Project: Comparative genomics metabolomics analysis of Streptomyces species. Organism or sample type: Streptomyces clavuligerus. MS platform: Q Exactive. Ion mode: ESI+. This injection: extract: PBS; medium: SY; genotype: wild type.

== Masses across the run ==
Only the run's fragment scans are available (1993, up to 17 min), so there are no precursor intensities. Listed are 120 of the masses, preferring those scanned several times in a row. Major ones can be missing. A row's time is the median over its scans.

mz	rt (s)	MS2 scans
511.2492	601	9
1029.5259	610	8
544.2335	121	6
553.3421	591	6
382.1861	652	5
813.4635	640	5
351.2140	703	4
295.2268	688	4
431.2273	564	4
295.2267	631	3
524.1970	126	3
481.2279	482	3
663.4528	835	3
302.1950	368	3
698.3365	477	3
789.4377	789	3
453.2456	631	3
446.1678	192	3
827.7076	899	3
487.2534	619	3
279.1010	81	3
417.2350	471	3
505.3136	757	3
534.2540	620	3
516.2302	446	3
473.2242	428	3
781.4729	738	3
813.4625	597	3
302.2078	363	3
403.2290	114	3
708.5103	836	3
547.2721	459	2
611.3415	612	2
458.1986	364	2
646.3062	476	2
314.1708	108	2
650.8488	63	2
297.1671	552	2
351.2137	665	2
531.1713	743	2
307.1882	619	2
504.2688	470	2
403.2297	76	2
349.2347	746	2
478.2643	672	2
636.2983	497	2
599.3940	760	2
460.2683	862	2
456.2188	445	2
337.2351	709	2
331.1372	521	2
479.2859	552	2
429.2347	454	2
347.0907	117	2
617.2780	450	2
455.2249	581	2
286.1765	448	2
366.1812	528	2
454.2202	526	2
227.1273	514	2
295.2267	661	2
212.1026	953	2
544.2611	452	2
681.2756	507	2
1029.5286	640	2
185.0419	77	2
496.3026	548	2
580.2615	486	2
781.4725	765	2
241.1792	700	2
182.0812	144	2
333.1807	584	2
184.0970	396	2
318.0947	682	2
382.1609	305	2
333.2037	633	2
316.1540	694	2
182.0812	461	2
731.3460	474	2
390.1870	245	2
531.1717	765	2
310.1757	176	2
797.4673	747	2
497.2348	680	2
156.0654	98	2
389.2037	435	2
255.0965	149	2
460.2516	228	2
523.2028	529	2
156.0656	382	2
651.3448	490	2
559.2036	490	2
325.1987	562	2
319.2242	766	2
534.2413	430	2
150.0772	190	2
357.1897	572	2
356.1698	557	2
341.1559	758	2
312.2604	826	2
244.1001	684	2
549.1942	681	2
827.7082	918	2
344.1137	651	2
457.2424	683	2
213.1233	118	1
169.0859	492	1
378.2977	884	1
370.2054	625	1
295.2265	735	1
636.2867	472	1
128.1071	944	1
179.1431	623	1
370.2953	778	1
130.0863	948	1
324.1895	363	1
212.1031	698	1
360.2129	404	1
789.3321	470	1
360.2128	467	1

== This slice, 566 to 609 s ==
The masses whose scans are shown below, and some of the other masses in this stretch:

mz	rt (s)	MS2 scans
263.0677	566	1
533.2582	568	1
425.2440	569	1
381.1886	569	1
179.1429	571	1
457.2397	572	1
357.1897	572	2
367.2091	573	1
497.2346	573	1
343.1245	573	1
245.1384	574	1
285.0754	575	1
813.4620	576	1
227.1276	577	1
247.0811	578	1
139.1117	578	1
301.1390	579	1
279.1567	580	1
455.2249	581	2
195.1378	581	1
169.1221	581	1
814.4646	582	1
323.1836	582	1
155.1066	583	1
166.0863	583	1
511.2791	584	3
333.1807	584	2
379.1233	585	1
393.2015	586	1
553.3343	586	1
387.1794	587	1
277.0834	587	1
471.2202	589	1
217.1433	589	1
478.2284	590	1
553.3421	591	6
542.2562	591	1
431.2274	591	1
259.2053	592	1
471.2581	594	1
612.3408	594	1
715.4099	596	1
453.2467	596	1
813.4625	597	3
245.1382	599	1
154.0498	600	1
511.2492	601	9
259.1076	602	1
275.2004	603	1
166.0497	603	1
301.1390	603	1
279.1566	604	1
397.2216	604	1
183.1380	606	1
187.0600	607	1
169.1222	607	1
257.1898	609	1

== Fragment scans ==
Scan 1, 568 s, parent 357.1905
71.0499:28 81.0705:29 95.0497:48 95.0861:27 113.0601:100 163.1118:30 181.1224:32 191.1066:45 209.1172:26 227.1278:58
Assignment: Fragments with one fitting formula: 163.1118 C11H15O+, 113.0601 C6H9O2+, 95.0861 C7H11+, 95.0497 C6H7O+, 81.0705 C6H9+. No formula scored well. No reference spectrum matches.

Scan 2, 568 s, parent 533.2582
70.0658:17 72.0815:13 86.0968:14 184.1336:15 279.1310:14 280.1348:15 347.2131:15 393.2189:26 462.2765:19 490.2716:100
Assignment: Fragments with one fitting formula: 86.0968 C5H12N+. No formula scored well. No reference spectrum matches.

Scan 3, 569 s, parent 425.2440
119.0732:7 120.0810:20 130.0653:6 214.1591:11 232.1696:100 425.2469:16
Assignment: Fragments with one fitting formula: 130.0653 C9H8N+, 120.0810 C8H10N+. Tentative formulas, best first: C25H33N2O4+ 0.52. Top candidate: [M+H]+ of C25H32N2O4. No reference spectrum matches.

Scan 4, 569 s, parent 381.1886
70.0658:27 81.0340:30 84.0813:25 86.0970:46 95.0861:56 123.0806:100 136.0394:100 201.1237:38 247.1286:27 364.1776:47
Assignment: Fragments with one fitting formula: 123.0806 C8H11O+, 95.0861 C7H11+, 86.0970 C5H12N+, 84.0813 C5H10N+, 81.0340 C5H5O+. No formula scored well. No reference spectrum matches.

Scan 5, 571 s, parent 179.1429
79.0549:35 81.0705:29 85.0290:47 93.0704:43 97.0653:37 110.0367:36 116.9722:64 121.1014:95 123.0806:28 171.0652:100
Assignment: Precursor loses C4H8 to 123.0806. The ion is C12H19O+.

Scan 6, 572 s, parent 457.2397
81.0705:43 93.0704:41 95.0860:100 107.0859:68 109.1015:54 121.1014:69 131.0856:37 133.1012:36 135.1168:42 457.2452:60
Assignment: Fragments with one fitting formula: 121.1014 C9H13+, 109.1015 C8H13+, 107.0859 C8H11+, 95.0860 C7H11+, 81.0705 C6H9+. Tentative formulas, best first: C18H37N2O11+ 0.10. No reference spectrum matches.

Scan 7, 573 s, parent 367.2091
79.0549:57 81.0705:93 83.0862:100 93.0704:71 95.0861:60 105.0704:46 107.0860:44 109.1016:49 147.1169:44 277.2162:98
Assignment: Tentative composition C18H32NaO6+. This spectrum alone may not be enough to confirm it.

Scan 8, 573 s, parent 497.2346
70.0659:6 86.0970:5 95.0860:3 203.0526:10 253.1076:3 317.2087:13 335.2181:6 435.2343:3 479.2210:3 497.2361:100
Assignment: Fragments with one fitting formula: 95.0860 C7H11+, 86.0970 C5H12N+. No formula scored well. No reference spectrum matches.

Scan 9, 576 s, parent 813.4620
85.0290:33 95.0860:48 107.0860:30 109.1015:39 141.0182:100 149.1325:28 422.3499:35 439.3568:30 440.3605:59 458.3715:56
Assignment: Tentatively Kudzusaponin SA1, CC1(C)CC2C3=CCC4C5(C)CCC(OC6OC(C(=O)O)C(O)C(O)C6OC6OC(CO)C(O)C(O)C6O)C(C)(CO)C5CCC4(C)C3(C)CCC2(C)C(O)C1O or a related isomer (C42H68O15, [M+H]+).

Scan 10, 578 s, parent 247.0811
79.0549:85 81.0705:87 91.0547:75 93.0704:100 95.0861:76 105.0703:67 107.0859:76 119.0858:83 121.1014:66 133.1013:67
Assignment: Tentative composition C10H15O7+.

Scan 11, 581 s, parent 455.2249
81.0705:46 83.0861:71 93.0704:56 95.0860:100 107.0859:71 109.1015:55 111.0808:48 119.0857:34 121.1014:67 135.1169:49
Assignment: Tentative composition C21H36NaO9+. This spectrum alone may not be enough to confirm it.

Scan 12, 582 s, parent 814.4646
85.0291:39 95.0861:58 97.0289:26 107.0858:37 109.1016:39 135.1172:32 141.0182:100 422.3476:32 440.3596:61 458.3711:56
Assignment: Fragments with one fitting formula: 135.1172 C10H15+, 109.1016 C8H13+, 107.0858 C8H11+, 95.0861 C7H11+, 85.0291 C4H5O2+. No formula scored well. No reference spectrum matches.

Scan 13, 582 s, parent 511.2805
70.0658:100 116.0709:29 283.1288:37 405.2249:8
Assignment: Likely formula C29H38N2O6 ([M+H]+, ion C29H39N2O6+). This scan alone may not settle the call.

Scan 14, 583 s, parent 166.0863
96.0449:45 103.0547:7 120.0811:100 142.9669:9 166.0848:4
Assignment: The ion is C9H12NO2+.

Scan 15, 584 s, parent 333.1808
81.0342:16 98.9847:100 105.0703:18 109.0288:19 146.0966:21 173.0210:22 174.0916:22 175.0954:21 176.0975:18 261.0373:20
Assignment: Tentative composition C18H25N2O4+. This scan alone may not settle the call. Much of the strong signal is not assigned to this ion.

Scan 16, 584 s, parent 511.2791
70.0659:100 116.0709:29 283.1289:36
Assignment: Tentative composition C29H39N2O6+. This scan alone may not settle the call.

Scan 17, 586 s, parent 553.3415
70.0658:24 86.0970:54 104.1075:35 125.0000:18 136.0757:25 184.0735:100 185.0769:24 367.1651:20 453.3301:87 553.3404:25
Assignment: Fragments with one fitting formula: 136.0757 C8H10NO+, 104.1075 C5H14NO+, 86.0970 C5H12N+. No formula scored well. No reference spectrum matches.

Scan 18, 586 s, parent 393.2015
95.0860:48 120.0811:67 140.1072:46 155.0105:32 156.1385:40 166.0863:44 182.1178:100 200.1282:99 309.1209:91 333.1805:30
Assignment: Precursor loses C2H4O2 to 333.1805. Likely formula C20H28N2O6 ([M+H]+, ion C20H29N2O6+). Class: Carboxylic acids and derivatives.

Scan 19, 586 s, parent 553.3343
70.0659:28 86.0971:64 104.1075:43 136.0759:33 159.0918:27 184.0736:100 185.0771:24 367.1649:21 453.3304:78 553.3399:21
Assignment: Fragments with one fitting formula: 159.0918 C10H11N2+, 136.0759 C8H10NO+, 104.1075 C5H14NO+, 86.0971 C5H12N+. No formula scored well. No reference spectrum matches.

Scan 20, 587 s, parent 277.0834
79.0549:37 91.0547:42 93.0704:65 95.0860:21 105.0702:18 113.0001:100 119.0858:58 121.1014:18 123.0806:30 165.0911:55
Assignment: Tentative composition C16H14NaO3+. Another ion of the same compound would help confirm this.

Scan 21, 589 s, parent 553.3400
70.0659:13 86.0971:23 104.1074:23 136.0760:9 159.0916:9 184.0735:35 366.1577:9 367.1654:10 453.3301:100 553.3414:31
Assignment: Fragments with one fitting formula: 159.0916 C10H11N2+, 136.0760 C8H10NO+, 104.1074 C5H14NO+, 86.0971 C5H12N+. No formula scored well. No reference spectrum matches.

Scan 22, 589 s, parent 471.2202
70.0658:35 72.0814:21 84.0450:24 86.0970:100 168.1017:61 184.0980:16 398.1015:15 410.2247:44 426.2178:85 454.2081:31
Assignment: Fragments with one fitting formula: 86.0970 C5H12N+, 84.0450 C4H6NO+, 72.0814 C4H10N+. No formula scored well. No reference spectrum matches.

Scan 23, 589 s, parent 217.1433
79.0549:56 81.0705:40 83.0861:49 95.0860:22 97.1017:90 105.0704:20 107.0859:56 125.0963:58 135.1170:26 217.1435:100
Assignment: Fragments with one fitting formula: 125.0963 C8H13O+, 97.1017 C7H13+, 95.0860 C7H11+, 83.0861 C6H11+, 81.0705 C6H9+. No formula scored well. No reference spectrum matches.

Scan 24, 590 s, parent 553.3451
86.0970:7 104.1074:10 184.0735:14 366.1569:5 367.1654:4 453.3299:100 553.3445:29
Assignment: Fragments with one fitting formula: 104.1074 C5H14NO+, 86.0970 C5H12N+. No formula scored well. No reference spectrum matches.

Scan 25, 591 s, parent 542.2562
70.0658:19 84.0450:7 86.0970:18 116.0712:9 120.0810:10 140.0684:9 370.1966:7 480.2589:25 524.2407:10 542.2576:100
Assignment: Fragments with one fitting formula: 120.0810 C8H10N+, 116.0712 C5H10NO2+, 86.0970 C5H12N+, 84.0450 C4H6NO+. No formula scored well. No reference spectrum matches.

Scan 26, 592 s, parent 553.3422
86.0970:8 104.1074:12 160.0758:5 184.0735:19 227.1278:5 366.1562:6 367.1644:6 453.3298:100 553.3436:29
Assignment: Fragments with one fitting formula: 104.1074 C5H14NO+, 86.0970 C5H12N+. No formula scored well. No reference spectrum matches.

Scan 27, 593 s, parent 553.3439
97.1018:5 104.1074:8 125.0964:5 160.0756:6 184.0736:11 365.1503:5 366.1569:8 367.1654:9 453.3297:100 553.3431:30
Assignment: Fragments with one fitting formula: 160.0756 C10H10NO+, 125.0964 C8H13O+, 104.1074 C5H14NO+. No formula scored well. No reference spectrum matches.

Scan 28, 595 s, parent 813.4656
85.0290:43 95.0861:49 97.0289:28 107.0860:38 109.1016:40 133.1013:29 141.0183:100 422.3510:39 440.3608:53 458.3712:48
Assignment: Fragments with one fitting formula: 141.0183 C6H5O4+, 109.1016 C8H13+, 107.0860 C8H11+, 95.0861 C7H11+, 85.0290 C4H5O2+. No formula scored well. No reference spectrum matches.

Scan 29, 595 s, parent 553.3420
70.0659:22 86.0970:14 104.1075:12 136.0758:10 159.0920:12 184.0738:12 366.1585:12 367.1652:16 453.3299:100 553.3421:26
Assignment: Fragments with one fitting formula: 159.0920 C10H11N2+, 136.0758 C8H10NO+, 104.1075 C5H14NO+, 86.0970 C5H12N+. No formula scored well. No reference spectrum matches.

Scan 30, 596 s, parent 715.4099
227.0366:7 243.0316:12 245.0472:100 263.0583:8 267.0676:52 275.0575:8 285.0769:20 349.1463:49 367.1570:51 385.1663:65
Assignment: No formula scored well. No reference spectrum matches.

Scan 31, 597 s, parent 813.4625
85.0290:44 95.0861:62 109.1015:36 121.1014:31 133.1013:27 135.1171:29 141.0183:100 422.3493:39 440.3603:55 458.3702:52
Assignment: Tentatively Kudzusaponin SA1, CC1(C)CC2C3=CCC4C5(C)CCC(OC6OC(C(=O)O)C(O)C(O)C6OC6OC(CO)C(O)C(O)C6O)C(C)(CO)C5CCC4(C)C3(C)CCC2(C)C(O)C1O or a related isomer (C42H68O15, [M+H]+).

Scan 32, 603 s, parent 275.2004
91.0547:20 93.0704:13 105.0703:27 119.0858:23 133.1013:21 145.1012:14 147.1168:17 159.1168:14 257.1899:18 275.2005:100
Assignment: Peaks explained: 257.1899 C18H25O+, 147.1168 C11H15+, 133.1013 C10H13+, 119.0858 C9H11+, 105.0703 C8H9+, 91.0547 C7H7+. The ion is C18H27O2+. Class: Fatty Acyls.

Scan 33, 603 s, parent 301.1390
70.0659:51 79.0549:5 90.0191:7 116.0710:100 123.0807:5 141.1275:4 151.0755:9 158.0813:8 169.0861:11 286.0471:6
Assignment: Likely formula C13H20N2O6 ([M+H]+, ion C13H21N2O6+). Class: Carboxylic acids and derivatives.
Ranked candidates for C13H20N2O6 [M+H]+:
- 7% CCC(C)C(NC(=O)C(=O)O)C(=O)N1CCCC1C(=O)O (in silico)
- 4% CC(C)CC(NC(=O)C(=O)O)C(=O)N1CCCC1C(=O)O (in silico)
- 89% other

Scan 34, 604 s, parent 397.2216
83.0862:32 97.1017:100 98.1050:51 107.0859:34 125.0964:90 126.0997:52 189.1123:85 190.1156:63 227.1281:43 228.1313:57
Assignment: Fragments with one fitting formula: 125.0964 C8H13O+, 107.0859 C8H11+, 97.1017 C7H13+, 83.0862 C6H11+. No formula scored well. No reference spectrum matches.

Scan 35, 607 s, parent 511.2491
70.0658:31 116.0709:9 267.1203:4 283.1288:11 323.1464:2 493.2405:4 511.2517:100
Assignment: Precursor loses H2O to 493.2405. Fragments with one fitting formula: 116.0709 C5H10NO2+. No formula scored well. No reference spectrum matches.

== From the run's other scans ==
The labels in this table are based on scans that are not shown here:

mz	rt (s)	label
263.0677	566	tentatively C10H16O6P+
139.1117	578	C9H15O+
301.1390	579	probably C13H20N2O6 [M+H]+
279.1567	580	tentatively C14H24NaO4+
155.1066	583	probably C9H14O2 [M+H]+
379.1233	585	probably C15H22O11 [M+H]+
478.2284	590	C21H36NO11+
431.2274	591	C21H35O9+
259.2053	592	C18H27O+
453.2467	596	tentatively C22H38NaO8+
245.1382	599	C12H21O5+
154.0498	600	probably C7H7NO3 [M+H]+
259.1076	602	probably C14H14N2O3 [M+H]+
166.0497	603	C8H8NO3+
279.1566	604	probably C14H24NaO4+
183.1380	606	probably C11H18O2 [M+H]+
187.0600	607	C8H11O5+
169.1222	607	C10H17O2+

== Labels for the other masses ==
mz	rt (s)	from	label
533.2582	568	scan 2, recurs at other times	unassigned (perhaps background, or a peak's tail)
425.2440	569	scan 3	unassigned
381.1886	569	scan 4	unassigned
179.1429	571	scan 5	C12H19O+
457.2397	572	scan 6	unassigned
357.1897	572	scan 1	unassigned
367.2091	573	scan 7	tentatively C18H32NaO6+
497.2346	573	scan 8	unassigned
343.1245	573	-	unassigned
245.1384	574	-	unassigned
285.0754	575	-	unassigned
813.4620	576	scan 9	tentatively Kudzusaponin SA1 or an isomer, C42H68O15 [M+H]+
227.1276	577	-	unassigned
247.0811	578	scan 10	tentatively C10H15O7+
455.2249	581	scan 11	tentatively C21H36NaO9+
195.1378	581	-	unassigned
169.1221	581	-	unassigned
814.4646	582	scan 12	unassigned
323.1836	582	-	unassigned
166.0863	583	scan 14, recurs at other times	C9H12NO2+ (perhaps background, or a peak's tail)
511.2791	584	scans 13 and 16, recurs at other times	probably C29H38N2O6 [M+H]+ (perhaps background, or a peak's tail)
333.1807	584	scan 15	tentatively C18H25N2O4+ (the spectrum may be mixed)
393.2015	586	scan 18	probably C20H28N2O6 [M+H]+
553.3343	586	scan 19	unassigned
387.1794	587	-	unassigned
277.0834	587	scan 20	tentatively C16H14NaO3+
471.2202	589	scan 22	unassigned
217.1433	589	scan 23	unassigned
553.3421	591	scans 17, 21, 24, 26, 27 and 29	unassigned
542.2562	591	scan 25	unassigned
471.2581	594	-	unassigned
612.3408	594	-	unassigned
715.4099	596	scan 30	unassigned
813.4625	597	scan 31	tentatively Kudzusaponin SA1 or an isomer, C42H68O15 [M+H]+
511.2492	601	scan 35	unassigned
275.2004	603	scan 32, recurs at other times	C18H27O2+ (perhaps background, or a peak's tail)
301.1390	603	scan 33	probably C13H20N2O6 [M+H]+
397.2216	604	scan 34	unassigned
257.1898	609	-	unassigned